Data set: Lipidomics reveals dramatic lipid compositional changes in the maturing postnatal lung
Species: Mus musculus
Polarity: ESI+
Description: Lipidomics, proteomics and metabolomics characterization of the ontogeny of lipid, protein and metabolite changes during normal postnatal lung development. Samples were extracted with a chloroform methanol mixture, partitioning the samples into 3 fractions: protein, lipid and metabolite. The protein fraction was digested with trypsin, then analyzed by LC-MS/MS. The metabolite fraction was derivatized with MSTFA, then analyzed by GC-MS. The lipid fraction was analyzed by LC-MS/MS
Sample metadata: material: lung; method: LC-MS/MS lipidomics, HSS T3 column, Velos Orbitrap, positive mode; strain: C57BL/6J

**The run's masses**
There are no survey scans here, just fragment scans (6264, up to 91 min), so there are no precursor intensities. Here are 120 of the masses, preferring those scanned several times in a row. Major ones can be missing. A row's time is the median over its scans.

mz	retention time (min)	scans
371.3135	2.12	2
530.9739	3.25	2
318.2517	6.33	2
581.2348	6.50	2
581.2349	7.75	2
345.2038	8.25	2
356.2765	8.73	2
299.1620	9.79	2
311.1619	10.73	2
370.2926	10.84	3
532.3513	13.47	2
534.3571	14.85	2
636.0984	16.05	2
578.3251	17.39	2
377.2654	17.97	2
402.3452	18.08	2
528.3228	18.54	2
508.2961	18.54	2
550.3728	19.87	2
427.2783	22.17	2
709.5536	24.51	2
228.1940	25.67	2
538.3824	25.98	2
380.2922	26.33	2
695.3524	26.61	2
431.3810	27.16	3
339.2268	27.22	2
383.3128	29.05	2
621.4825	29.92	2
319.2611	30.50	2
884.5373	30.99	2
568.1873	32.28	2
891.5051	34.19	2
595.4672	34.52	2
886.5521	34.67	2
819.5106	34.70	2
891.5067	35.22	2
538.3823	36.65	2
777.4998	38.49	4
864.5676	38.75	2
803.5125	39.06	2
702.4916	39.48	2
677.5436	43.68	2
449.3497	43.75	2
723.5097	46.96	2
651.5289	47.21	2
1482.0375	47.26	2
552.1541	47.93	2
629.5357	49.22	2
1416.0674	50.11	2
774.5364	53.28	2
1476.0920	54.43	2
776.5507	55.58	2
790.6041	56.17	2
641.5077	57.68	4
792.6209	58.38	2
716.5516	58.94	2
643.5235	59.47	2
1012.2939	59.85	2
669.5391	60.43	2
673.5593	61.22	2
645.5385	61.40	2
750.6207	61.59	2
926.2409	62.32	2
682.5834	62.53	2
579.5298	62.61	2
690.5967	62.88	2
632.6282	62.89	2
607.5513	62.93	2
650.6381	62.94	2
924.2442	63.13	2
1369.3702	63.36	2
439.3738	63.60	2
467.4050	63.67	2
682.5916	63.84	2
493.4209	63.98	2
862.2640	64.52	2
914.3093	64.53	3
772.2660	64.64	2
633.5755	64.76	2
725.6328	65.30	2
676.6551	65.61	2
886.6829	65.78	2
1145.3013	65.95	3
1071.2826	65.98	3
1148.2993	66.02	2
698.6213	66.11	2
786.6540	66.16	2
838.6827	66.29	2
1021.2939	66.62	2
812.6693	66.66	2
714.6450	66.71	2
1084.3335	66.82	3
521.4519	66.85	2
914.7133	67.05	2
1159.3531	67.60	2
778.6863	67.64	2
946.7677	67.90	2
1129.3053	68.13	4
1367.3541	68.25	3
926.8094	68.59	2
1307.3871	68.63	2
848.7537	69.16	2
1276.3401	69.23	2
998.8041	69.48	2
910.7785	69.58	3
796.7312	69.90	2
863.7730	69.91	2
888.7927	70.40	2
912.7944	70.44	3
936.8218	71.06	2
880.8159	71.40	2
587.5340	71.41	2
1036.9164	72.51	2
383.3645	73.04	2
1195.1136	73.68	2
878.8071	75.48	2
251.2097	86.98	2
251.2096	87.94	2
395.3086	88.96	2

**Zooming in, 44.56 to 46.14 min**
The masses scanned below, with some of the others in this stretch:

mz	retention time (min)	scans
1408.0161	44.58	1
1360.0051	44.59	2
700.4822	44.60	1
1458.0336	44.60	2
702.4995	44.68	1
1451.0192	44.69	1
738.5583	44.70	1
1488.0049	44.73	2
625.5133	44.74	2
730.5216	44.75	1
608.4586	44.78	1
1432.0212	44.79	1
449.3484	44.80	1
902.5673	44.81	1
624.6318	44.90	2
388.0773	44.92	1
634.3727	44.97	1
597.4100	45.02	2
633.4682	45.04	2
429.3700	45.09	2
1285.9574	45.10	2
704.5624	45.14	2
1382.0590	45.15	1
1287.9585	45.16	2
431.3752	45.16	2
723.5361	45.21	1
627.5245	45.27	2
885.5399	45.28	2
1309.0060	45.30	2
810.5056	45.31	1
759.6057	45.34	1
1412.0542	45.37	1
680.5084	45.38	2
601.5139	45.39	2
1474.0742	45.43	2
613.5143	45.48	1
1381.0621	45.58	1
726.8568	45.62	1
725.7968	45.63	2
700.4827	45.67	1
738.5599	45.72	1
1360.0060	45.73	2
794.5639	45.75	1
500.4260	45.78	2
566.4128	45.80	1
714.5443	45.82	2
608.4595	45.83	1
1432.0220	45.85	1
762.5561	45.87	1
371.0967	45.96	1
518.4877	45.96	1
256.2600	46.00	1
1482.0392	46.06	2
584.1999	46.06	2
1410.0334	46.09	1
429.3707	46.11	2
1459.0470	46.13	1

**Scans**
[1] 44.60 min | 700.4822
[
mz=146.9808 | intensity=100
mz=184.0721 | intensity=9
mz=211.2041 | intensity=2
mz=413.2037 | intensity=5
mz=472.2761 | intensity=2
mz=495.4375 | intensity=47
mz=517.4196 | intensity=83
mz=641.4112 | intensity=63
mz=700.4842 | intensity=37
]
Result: Ion C36H72NNaO8P+, likely [M+Na]+ of C36H72NO8P; structure open. (p = 0.98). Likely class: Glycerophospholipids.
Peaks:
  m/z 700.4842 precursor
  m/z 641.4112 C33H63NaO8P+
  m/z 413.2037 C19H35NaO6P+
  m/z 146.9808 C2H5NaO4P+

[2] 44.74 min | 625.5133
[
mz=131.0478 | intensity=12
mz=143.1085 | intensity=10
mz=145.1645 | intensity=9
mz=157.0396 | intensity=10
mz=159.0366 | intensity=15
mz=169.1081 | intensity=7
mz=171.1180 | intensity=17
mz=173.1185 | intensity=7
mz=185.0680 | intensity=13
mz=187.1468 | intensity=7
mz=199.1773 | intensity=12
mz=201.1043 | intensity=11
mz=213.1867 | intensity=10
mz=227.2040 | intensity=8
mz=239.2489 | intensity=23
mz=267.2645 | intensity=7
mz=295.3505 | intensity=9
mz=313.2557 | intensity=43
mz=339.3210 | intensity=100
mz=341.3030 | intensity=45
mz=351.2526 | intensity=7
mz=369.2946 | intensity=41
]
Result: The ion is C41H69O4+. A better scan would help confirm this. Some main peaks are unassigned, so the spectrum may be mixed.

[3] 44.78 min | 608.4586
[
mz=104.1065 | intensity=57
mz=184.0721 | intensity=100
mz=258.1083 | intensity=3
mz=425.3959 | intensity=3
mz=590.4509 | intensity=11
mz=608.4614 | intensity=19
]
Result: Level 3: LPC 24:0 | C32H66NO7P | [M+H]+.
Peaks:
  m/z 608.4614 precursor
  m/z 590.4509 C32H65NO6P+
  m/z 184.0721 C5H15NO4P+
  m/z 104.1065 C5H14NO+

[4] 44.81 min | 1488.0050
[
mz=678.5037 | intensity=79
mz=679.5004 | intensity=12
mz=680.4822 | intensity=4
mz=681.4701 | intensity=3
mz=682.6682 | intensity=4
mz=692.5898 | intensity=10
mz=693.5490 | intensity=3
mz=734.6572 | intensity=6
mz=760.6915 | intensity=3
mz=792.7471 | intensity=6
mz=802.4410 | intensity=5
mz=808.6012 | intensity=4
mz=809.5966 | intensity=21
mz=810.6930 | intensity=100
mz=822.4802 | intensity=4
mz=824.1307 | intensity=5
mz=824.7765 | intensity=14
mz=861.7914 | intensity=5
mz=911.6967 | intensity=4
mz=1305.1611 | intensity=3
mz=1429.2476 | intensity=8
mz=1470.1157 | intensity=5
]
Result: Best ion formula, uncertain: C75H135N14O16+. Some main peaks are unassigned, so the spectrum may be mixed.

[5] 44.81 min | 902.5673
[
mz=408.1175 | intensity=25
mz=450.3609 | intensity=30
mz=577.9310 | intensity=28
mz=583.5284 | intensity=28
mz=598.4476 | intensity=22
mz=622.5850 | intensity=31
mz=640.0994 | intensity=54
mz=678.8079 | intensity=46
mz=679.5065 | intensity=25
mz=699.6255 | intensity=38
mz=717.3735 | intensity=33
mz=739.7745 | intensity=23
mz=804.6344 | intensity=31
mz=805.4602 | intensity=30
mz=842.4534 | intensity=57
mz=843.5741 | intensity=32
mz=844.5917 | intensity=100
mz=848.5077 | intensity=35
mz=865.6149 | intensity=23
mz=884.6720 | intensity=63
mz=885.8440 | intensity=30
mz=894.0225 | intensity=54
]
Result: Best ion formula, uncertain: C47H85NO13P+. Some main peaks are unassigned, so the spectrum may be mixed.

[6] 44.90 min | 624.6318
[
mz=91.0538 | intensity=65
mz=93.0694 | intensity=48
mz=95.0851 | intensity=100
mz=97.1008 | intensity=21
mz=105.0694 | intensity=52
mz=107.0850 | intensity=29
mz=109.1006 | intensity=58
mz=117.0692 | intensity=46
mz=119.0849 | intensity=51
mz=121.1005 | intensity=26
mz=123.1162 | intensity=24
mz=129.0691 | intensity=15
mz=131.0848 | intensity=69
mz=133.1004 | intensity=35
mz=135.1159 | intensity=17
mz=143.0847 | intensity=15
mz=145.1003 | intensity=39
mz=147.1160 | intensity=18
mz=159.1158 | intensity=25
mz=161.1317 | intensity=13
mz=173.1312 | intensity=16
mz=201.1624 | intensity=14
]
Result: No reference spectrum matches. Formula: undetermined. By mass alone: 173.1312 C13H17+, 161.1317 C12H17+, 159.1158 C12H15+, 147.1160 C11H15+, 145.1003 C11H13+, 143.0847 C11H11+, 135.1159 C10H15+, 133.1004 C10H13+, 131.0848 C10H11+, 129.0691 C10H9+, 123.1162 C9H15+, 121.1005 C9H13+, 119.0849 C9H11+, 117.0692 C9H9+, 109.1006 C8H13+, 107.0850 C8H11+, 105.0694 C8H9+, 97.1008 C7H13+, 95.0851 C7H11+, 93.0694 C7H9+, 91.0538 C7H7+. Possible markers: 91.0538 (benzyl or tropylium).

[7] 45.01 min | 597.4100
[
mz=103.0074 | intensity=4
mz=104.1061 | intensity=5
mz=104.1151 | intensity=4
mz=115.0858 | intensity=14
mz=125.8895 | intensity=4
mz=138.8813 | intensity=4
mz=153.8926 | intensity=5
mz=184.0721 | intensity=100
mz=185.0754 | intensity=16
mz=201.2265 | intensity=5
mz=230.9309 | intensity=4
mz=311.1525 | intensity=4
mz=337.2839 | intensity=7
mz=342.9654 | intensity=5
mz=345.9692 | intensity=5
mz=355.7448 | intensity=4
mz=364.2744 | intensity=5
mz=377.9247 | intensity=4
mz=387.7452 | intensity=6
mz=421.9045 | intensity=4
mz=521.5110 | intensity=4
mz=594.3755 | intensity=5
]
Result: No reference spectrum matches. Formula: undetermined. By mass alone: 115.0858 C5H11N2O+, 104.1061 C5H14NO+.

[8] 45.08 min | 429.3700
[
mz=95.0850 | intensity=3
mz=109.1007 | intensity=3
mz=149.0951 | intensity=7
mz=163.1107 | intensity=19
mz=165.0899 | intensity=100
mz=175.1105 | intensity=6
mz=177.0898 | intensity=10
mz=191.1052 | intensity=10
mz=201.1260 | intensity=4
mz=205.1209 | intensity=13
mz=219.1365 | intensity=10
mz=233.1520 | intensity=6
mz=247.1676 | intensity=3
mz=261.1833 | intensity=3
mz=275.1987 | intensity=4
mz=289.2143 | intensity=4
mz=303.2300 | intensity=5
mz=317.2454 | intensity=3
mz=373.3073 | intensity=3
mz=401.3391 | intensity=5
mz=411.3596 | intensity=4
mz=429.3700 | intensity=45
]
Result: The ion is C29H49O2+. (p = 0.99). Likely class: Prenol lipids.
Peaks:
  m/z 429.3700 precursor
  m/z 401.3391 C27H45O2+
  m/z 303.2300 C20H31O2+
  m/z 289.2143 C19H29O2+
  m/z 233.1520 C15H21O2+
  m/z 219.1365 C14H19O2+
  m/z 205.1209 C13H17O2+
  m/z 191.1052 C12H15O2+
  m/z 177.0898 C11H13O2+
  m/z 175.1105 C12H15O+
  m/z 165.0899 C10H13O2+
  m/z 163.1107 C11H15O+
  m/z 149.0951 C10H13O+

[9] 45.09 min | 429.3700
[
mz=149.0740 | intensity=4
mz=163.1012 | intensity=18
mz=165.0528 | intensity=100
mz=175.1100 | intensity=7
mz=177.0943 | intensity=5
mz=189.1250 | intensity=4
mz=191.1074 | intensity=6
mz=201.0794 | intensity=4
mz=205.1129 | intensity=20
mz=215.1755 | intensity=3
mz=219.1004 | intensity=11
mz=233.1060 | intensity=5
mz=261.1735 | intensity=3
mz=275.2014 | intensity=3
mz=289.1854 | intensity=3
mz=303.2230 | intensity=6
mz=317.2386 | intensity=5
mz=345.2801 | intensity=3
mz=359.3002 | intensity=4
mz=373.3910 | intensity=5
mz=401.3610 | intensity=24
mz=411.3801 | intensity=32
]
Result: The ion is C29H49O2+. A better scan would help confirm this. Some main peaks are unassigned, so the spectrum may be mixed.

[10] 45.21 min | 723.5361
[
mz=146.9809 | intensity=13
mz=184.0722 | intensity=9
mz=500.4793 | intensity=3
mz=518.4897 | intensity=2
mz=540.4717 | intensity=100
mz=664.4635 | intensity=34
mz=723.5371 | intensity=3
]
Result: Tentatively the lipid SM 34:2;O2 (C39H77N2O6P, [M+Na]+). (p = 0.54).
Peaks:
  m/z 723.5371 precursor
  m/z 664.4635 C36H68NNaO6P+
  m/z 146.9809 C2H5NaO4P+

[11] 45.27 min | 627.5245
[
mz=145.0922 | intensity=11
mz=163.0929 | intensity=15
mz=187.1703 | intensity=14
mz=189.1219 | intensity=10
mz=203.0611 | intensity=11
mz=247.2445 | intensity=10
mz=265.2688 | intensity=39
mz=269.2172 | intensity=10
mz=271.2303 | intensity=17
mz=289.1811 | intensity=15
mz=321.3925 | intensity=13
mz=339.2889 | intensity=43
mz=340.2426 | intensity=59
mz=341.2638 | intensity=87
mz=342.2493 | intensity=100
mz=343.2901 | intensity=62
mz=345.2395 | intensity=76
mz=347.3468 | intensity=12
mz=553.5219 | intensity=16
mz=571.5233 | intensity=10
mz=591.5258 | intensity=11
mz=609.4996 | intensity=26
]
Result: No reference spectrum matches. Formula: undetermined.

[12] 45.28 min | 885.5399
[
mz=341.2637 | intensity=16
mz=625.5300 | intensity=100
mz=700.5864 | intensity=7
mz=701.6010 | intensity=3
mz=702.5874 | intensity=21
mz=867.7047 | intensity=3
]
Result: Tentatively the lipid PI 38:5 (C47H81O13P, [M+H]+). A better scan would help confirm this. (p = 0.52)

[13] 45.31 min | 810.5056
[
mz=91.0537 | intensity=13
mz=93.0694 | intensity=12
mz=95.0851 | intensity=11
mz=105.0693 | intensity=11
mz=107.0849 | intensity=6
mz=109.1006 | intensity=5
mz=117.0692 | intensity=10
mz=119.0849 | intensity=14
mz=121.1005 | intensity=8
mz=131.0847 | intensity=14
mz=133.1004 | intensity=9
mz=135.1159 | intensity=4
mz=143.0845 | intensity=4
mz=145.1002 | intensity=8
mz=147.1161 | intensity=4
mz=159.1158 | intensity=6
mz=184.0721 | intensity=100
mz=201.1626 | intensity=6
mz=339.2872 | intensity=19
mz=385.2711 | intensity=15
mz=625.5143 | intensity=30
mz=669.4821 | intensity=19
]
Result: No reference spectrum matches. Formula: undetermined. By mass alone: 159.1158 C12H15+, 145.1002 C11H13+, 133.1004 C10H13+, 131.0847 C10H11+, 121.1005 C9H13+, 119.0849 C9H11+, 117.0692 C9H9+, 109.1006 C8H13+, 107.0849 C8H11+, 105.0693 C8H9+, 95.0851 C7H11+, 93.0694 C7H9+, 91.0537 C7H7+.

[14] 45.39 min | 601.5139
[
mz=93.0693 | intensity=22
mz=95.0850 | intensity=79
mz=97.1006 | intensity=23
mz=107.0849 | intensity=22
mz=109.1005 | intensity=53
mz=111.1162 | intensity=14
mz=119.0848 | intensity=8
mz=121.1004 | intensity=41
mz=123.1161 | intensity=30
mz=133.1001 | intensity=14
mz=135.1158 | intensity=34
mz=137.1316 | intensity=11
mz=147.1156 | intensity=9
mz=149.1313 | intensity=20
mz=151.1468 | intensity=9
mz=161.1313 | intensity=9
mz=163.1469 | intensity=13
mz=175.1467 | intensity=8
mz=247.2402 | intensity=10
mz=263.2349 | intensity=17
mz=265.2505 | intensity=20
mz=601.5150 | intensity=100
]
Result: Ion C39H69O4+, likely [M+H-H2O]+ of C39H70O5; structure open. (p = 0.83).
Peaks:
  m/z 601.5150 precursor
  m/z 265.2505 C18H33O+
  m/z 263.2349 C18H31O+
  m/z 247.2402 C18H31+
  m/z 175.1467 C13H19+
  m/z 163.1469 C12H19+
  m/z 161.1313 C12H17+
  m/z 151.1468 C11H19+
  m/z 149.1313 C11H17+
  m/z 147.1156 C11H15+
  m/z 137.1316 C10H17+
  m/z 135.1158 C10H15+
  m/z 133.1001 C10H13+
  m/z 123.1161 C9H15+
  m/z 121.1004 C9H13+
  m/z 119.0848 C9H11+
  m/z 111.1162 C8H15+
  m/z 109.1005 C8H13+
  m/z 107.0849 C8H11+
  m/z 97.1006 C7H13+
  m/z 95.0850 C7H11+
  m/z 93.0693 C7H9+

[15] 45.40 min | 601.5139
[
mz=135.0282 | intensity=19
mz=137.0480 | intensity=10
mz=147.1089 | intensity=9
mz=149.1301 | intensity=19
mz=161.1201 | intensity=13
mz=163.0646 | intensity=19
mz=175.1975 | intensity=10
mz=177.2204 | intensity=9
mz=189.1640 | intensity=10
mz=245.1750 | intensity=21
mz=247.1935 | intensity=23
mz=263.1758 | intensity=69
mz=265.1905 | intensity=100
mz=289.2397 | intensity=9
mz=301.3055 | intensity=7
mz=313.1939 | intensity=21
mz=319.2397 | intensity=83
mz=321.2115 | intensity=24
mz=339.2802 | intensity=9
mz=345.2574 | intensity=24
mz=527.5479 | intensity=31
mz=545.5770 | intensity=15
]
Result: Best ion formula, uncertain: C39H69O4+. Some main peaks are unassigned, so the spectrum may be mixed.

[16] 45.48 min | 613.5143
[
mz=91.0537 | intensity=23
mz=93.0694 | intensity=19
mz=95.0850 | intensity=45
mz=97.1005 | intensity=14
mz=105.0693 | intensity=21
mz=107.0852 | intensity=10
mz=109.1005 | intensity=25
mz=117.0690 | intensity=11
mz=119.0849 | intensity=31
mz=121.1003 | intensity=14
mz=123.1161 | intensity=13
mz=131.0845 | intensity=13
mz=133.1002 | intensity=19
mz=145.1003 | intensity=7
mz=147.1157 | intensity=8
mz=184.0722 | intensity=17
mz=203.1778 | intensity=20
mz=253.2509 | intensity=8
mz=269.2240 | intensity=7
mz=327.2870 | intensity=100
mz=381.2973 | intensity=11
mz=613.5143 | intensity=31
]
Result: Best ion formula, uncertain: C40H69O4+.
Peaks:
  m/z 613.5143 precursor
  m/z 381.2973 C23H41O4+
  m/z 327.2870 C20H39O3+
  m/z 269.2240 C20H29+
  m/z 253.2509 C17H33O+
  m/z 203.1778 C15H23+
  m/z 147.1157 C11H15+
  m/z 145.1003 C11H13+
  m/z 133.1002 C10H13+
  m/z 131.0845 C10H11+
  m/z 123.1161 C9H15+
  m/z 121.1003 C9H13+
  m/z 119.0849 C9H11+
  m/z 117.0690 C9H9+
  m/z 109.1005 C8H13+
  m/z 107.0852 C8H11+
  m/z 105.0693 C8H9+
  m/z 97.1005 C7H13+
  m/z 95.0850 C7H11+
  m/z 93.0694 C7H9+
  m/z 91.0537 C7H7+

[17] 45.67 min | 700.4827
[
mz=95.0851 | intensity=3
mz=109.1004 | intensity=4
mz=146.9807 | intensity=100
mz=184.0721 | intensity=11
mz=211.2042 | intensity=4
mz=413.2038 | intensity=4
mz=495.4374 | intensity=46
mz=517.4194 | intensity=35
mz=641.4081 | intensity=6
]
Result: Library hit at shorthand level: PC 28:0 | C36H72NO8P | [M+Na]+. Only the total of carbons and double bonds is known. Belongs to phosphatidylcholine.
Peaks:
  m/z 517.4194 C31H58NaO4+
  m/z 413.2038 C19H35NaO6P+
  m/z 211.2042 C14H27O+
  m/z 146.9807 C2H5NaO4P+
  m/z 109.1004 C8H13+
  m/z 95.0851 C7H11+

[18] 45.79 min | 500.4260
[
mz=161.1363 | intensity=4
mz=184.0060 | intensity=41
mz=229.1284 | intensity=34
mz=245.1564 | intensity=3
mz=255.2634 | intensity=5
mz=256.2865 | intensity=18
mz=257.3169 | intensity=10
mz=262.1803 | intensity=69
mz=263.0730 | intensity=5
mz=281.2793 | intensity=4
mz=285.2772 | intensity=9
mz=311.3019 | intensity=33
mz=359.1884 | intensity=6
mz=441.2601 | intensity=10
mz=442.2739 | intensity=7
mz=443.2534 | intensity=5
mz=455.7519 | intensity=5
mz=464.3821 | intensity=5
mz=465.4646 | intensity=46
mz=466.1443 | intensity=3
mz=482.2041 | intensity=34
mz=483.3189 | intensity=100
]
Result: Best ion formula, uncertain: C29H58NO5+. A better scan would help confirm this.

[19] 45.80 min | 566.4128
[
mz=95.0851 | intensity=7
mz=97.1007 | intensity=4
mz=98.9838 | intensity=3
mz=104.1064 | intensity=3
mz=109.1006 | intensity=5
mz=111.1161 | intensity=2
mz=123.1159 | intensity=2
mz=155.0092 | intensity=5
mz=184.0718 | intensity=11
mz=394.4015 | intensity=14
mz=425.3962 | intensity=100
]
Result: The ion is C29H61NO7P+. (p = 1.00). Likely class: Glycerophospholipids.
Peaks:
  m/z 425.3962 C27H53O3+
  m/z 394.4015 C26H52NO+
  m/z 184.0718 C5H15NO4P+
  m/z 155.0092 C3H8O5P+
  m/z 109.1006 C8H13+
  m/z 97.1007 C7H13+
  m/z 95.0851 C7H11+

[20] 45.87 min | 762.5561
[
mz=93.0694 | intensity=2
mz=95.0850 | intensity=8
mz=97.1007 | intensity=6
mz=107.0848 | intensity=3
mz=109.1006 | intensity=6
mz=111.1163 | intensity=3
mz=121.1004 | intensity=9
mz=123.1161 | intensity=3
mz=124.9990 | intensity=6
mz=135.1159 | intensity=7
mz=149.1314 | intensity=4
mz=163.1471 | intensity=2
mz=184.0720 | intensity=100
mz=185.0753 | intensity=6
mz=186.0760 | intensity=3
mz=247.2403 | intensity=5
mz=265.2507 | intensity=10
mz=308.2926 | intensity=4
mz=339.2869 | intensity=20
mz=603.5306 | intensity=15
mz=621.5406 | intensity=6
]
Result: The ion is C41H81NO9P+. (p = 0.96). Likely class: Glycerophospholipids.
Peaks:
  m/z 621.5406 C39H73O5+
  m/z 603.5306 C39H71O4+
  m/z 339.2869 C21H39O3+
  m/z 308.2926 C20H38NO+
  m/z 265.2507 C18H33O+
  m/z 247.2403 C18H31+
  m/z 184.0720 C5H15NO4P+
  m/z 149.1314 C11H17+
  m/z 135.1159 C10H15+
  m/z 124.9990 C2H6O4P+
  m/z 121.1004 C9H13+
  m/z 109.1006 C8H13+
  m/z 97.1007 C7H13+
  m/z 95.0850 C7H11+

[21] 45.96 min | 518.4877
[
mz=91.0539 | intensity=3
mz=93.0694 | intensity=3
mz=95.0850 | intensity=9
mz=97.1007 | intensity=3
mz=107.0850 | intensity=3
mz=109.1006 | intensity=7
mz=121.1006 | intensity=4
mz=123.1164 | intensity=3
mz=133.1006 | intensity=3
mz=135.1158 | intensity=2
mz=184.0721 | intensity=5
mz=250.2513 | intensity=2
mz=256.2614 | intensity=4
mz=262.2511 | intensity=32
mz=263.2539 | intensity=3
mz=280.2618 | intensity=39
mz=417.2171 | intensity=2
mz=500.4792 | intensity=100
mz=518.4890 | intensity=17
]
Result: The ion is C34H64NO2+. (p = 0.93).
Peaks:
  m/z 518.4890 precursor
  m/z 500.4792 C34H62NO+
  m/z 280.2618 C18H34NO+
  m/z 262.2511 C18H32N+
  m/z 109.1006 C8H13+
  m/z 95.0850 C7H11+

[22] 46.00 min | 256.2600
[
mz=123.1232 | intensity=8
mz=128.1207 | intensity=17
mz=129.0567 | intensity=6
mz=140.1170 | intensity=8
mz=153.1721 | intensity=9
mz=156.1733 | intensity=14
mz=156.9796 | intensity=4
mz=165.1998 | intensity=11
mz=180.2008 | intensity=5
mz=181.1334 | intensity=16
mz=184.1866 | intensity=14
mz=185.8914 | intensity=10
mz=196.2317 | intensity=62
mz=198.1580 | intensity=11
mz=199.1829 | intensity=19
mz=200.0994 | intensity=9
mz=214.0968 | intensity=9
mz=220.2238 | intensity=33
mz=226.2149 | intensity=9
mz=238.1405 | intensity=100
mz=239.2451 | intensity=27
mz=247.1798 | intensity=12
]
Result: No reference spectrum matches. Formula: undetermined.

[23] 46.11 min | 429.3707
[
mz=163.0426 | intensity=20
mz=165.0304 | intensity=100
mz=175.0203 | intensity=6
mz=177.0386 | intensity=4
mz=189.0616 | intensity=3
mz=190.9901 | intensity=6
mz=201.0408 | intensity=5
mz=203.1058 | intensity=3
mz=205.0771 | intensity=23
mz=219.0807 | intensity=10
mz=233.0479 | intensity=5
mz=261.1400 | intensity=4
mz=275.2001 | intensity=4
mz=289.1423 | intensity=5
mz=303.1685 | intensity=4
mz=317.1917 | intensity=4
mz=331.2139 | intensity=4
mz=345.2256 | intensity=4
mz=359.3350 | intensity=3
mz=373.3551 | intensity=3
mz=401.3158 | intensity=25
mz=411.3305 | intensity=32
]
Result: The ion is C29H49O2+. A better scan would help confirm this. Some main peaks are unassigned, so the spectrum may be mixed.

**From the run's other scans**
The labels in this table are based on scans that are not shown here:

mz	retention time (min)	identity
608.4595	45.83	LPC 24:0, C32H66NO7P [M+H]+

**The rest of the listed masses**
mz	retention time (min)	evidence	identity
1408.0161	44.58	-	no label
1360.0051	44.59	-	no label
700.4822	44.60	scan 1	probably C36H72NO8P [M+Na]+
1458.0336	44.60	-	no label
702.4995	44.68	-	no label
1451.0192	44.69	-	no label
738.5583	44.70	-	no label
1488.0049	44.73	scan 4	tentatively C75H135N14O16+ (the spectrum may be mixed)
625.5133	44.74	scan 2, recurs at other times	probably C41H69O4+ (the spectrum may be mixed) (perhaps background, or a peak's tail)
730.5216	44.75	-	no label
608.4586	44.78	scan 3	LPC 24:0, C32H66NO7P [M+H]+
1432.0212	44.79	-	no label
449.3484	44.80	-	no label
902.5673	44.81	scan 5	tentatively C47H85NO13P+ (the spectrum may be mixed)
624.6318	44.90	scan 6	no label
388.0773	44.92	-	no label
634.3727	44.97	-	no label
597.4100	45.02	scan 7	no label
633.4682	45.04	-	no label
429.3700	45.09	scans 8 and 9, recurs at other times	C29H49O2+ (perhaps background, or a peak's tail)
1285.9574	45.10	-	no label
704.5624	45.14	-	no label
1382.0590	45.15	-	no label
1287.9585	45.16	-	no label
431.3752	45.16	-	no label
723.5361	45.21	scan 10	tentatively SM 34:2;O2, C39H77N2O6P [M+Na]+
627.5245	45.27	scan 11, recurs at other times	no label (perhaps background, or a peak's tail)
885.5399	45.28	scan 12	tentatively PI 38:5, C47H81O13P [M+H]+
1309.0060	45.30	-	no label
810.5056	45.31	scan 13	no label
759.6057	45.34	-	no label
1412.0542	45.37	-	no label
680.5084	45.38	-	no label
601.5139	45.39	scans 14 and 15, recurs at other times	probably C39H70O5 [M+H-H2O]+ (perhaps background, or a peak's tail)
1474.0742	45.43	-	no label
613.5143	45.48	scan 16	tentatively C40H69O4+
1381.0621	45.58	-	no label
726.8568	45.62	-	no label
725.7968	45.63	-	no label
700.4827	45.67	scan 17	putatively PC 28:0, C36H72NO8P [M+Na]+
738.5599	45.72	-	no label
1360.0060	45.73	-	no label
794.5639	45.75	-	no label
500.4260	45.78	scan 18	tentatively C29H58NO5+
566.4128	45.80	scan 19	C29H61NO7P+
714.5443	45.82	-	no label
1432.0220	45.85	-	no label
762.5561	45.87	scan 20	C41H81NO9P+
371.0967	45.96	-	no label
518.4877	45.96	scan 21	C34H64NO2+
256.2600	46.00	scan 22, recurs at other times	no label (perhaps background, or a peak's tail)
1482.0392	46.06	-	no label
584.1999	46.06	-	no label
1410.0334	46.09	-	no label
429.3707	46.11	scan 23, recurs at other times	probably C29H49O2+ (the spectrum may be mixed) (perhaps background, or a peak's tail)
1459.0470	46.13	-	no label